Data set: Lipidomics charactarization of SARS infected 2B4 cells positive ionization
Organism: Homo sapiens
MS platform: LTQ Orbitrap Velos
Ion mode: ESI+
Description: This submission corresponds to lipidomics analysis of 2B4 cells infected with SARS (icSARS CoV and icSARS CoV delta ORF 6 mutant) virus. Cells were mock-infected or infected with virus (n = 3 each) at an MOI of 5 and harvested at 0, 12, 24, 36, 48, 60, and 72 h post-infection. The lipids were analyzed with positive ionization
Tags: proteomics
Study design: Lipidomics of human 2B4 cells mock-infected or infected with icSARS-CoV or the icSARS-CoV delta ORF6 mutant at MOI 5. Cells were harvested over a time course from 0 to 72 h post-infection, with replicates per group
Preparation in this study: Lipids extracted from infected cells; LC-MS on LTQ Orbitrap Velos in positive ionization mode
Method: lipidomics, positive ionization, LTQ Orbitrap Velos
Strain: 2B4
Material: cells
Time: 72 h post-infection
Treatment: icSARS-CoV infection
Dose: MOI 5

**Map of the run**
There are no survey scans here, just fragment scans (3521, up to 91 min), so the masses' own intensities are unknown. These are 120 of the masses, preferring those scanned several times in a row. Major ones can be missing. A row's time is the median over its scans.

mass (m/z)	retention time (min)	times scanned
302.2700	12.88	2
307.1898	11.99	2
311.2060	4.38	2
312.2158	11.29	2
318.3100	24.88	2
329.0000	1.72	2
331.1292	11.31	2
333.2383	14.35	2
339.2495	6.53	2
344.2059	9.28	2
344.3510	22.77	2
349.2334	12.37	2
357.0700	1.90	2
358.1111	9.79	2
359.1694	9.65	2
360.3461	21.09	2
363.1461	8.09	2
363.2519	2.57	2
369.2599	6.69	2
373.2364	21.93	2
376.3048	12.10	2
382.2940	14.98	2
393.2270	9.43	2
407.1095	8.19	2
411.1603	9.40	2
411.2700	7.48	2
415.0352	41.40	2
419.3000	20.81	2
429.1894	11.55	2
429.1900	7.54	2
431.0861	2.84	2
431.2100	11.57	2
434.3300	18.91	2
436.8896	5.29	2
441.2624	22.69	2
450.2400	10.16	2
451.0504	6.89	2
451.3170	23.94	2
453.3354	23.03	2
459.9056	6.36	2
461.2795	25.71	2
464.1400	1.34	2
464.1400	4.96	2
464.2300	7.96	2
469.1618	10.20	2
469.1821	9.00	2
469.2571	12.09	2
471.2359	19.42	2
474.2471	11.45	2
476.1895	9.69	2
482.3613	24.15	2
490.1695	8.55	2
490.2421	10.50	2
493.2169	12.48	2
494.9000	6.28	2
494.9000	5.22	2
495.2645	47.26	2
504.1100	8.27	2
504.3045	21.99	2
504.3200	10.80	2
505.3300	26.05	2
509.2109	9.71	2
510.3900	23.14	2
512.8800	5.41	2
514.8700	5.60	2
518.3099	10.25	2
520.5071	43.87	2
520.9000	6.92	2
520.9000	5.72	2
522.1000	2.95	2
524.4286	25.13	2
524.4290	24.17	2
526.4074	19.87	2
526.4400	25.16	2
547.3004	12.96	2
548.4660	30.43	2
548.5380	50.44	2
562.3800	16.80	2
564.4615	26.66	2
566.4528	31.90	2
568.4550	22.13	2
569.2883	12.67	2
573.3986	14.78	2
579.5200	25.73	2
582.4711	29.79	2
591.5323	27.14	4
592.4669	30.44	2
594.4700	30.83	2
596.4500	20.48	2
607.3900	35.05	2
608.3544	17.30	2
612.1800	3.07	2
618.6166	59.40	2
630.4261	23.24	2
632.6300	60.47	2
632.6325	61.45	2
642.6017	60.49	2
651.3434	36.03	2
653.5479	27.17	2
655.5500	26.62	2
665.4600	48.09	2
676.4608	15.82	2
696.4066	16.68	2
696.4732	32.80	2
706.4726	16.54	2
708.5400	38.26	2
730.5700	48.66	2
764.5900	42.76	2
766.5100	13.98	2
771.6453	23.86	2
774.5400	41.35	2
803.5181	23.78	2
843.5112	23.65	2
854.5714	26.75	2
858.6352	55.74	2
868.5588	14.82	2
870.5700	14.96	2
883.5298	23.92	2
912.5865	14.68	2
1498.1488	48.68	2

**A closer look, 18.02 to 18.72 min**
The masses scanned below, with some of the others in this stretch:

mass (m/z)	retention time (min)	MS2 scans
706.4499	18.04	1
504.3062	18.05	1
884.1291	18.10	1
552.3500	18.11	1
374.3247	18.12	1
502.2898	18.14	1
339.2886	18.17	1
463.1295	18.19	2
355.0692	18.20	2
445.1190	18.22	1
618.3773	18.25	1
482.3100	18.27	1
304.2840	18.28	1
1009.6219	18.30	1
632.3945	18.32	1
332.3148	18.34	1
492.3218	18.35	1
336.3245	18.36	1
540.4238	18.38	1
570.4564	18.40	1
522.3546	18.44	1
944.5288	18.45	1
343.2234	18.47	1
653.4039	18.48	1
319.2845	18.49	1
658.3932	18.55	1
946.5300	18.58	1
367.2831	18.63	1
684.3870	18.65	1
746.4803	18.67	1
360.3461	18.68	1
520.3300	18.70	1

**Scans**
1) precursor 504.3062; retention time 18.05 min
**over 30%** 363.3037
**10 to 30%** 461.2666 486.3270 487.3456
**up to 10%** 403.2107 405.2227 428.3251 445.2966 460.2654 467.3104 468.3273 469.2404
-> Likely the lipid LPE 20:3 (C25H46NO7P, [M+H]+). A better scan would help confirm this.
Assigned peaks:
  m/z 461.2666 C23H42O7P+ (loss of C2H5N)

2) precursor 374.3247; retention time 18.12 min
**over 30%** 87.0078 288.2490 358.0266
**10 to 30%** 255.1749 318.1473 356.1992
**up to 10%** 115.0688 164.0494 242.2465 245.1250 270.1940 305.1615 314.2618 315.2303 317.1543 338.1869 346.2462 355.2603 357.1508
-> Ion formula probably C21H44NO4+. Much of the strong signal is not assigned to this ion.

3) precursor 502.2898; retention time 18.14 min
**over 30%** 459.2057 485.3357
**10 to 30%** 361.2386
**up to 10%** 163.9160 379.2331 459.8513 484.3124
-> Ion formula C23H46NNaO7P+; adduct and structure open. A better scan would help confirm this. Much of the strong signal is not assigned to this ion.

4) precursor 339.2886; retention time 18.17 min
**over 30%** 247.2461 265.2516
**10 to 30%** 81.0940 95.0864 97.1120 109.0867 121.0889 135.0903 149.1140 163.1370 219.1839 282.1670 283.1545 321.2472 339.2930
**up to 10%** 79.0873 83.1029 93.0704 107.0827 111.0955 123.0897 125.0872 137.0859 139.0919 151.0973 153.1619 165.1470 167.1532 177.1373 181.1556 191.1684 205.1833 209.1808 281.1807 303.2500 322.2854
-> Ion formula C21H39O3+; adduct and structure open. Much of the strong signal is not assigned to this ion.

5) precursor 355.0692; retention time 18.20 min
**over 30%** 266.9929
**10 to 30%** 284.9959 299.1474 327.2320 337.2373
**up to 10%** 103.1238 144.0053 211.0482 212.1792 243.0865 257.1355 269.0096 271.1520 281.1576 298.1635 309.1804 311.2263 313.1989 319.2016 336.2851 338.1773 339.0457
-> Reads as siloxane background ion. A better scan would help confirm this.

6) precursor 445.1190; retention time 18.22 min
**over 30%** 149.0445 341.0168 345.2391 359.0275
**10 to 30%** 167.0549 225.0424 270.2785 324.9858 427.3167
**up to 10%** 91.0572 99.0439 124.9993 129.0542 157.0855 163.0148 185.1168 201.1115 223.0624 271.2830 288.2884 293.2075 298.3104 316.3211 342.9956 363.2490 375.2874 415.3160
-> Reads as siloxane background ion.

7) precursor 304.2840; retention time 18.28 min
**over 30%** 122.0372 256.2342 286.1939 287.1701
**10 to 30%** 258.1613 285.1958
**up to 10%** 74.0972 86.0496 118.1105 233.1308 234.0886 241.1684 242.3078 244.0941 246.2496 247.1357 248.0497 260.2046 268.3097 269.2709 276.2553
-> Ion formula probably C17H38NO3+. Much of the strong signal is not assigned to this ion.

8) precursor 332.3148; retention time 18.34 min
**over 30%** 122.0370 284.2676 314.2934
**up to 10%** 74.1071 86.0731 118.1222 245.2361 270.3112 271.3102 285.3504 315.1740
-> Ion formula probably C19H42NO3+. A better scan would help confirm this.

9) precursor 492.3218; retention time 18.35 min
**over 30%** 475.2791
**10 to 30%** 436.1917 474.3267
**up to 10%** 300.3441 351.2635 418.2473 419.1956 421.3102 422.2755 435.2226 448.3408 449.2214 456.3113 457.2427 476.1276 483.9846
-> Ion formula probably C28H47NO4P+. This ion alone may not settle the call. Much of the strong signal is not assigned to this ion.

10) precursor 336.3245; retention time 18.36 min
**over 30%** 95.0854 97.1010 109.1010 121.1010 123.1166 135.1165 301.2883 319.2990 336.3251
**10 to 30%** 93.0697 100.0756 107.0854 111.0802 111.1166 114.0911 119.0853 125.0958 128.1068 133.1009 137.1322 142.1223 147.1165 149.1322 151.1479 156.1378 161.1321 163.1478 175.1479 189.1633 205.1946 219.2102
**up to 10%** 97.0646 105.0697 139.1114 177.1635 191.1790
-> A weak lead: FA 22:2 amide, C22H41NO, [M+H]+.
Assigned peaks:
  m/z 336.3251 C22H42NO+ (precursor)
  m/z 319.2990 C22H39O+ (loss of NH3)
  m/z 301.2883 C22H37+ (loss of H2O + NH3)
  m/z 219.2102 C16H27+
  m/z 205.1946 C15H25+
  m/z 191.1790 C14H23+
  m/z 177.1635 C13H21+
  m/z 175.1479 C13H19+
  m/z 163.1478 C12H19+
  m/z 161.1321 C12H17+
  m/z 156.1378 C9H18NO+
  m/z 151.1479 C11H19+
  m/z 149.1322 C11H17+
  m/z 147.1165 C11H15+
  m/z 142.1223 C8H16NO+
  m/z 139.1114 C9H15O+
  m/z 137.1322 C10H17+
  m/z 135.1165 C10H15+
  m/z 133.1009 C10H13+
  m/z 128.1068 C7H14NO+
  m/z 125.0958 C8H13O+
  m/z 123.1166 C9H15+
  m/z 121.1010 C9H13+
  m/z 119.0853 C9H11+
  m/z 114.0911 C6H12NO+
  m/z 111.1166 C8H15+
  m/z 111.0802 C7H11O+
  m/z 109.1010 C8H13+
  m/z 107.0854 C8H11+
  m/z 105.0697 C8H9+
  m/z 100.0756 C5H10NO+
  m/z 97.1010 C7H13+
  m/z 97.0646 C6H9O+
  m/z 95.0854 C7H11+
  m/z 93.0697 C7H9+

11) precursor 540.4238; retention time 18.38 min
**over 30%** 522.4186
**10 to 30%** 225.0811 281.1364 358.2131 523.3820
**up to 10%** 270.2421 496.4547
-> Ion formula probably C31H58NO6+. A better scan would help confirm this.

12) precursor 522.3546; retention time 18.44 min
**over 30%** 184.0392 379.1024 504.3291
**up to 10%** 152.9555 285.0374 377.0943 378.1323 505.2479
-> Ion formula C26H53NO7P+; adduct and structure open. A better scan would help confirm this. Much of the strong signal is not assigned to this ion.

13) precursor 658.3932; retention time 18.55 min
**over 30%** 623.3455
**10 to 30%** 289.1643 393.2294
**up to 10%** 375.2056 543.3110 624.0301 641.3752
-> Ion formula probably C37H56NO9+. A better scan would help confirm this.

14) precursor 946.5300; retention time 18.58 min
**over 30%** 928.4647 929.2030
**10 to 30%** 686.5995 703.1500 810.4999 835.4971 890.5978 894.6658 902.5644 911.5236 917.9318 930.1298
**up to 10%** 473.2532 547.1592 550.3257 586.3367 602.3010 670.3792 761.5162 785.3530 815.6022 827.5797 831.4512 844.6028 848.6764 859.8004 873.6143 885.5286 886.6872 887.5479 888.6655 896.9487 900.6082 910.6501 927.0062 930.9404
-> Ion formula probably C47H80NO18+. A better scan would help confirm this. Much of the strong signal is not assigned to this ion.

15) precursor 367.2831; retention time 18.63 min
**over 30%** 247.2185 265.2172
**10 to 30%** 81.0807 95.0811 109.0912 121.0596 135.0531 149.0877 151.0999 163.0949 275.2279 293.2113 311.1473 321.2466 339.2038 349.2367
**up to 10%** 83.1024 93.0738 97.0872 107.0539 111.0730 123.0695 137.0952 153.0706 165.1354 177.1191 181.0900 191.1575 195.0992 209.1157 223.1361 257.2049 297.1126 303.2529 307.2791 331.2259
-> Ion formula probably C22H39O4+. Much of the strong signal is not assigned to this ion.

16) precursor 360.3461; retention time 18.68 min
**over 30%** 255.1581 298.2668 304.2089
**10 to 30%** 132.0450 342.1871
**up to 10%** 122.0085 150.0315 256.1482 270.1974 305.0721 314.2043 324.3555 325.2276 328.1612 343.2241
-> Ion formula probably C21H46NO3+. Much of the strong signal is not assigned to this ion.

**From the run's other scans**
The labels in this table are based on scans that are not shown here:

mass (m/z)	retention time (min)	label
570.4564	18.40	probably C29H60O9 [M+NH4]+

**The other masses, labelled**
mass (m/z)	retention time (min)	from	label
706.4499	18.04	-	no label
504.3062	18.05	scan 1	likely LPE 20:3, C25H46NO7P [M+H]+
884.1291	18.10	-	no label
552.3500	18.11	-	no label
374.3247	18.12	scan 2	tentatively C21H44NO4+ (the spectrum may be mixed)
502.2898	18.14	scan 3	probably C23H46NNaO7P+ (the spectrum may be mixed)
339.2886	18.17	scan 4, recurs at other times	probably C21H39O3+ (the spectrum may be mixed) (perhaps background, or a peak's tail)
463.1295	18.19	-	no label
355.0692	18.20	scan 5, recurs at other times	probably a siloxane background ion (perhaps background, or a peak's tail)
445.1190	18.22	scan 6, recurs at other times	probably a siloxane background ion (perhaps background, or a peak's tail)
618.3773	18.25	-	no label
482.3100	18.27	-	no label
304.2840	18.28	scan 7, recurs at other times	tentatively C17H38NO3+ (the spectrum may be mixed) (perhaps background, or a peak's tail)
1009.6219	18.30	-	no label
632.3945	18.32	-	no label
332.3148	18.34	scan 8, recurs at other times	tentatively C19H42NO3+ (perhaps background, or a peak's tail)
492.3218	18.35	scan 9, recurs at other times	tentatively C28H47NO4P+ (the spectrum may be mixed) (perhaps background, or a peak's tail)
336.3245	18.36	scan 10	tentatively FA 22:2 amide, C22H41NO [M+H]+, usually a lab contaminant
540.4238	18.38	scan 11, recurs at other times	tentatively C31H58NO6+ (perhaps background, or a peak's tail)
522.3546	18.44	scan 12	probably C26H53NO7P+ (the spectrum may be mixed)
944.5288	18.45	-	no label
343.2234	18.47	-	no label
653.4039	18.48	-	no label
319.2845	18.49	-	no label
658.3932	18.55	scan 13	tentatively C37H56NO9+
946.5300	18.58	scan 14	tentatively C47H80NO18+ (the spectrum may be mixed)
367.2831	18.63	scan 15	tentatively C22H39O4+ (the spectrum may be mixed)
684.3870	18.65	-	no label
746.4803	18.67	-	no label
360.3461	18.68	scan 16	tentatively C21H46NO3+ (the spectrum may be mixed)
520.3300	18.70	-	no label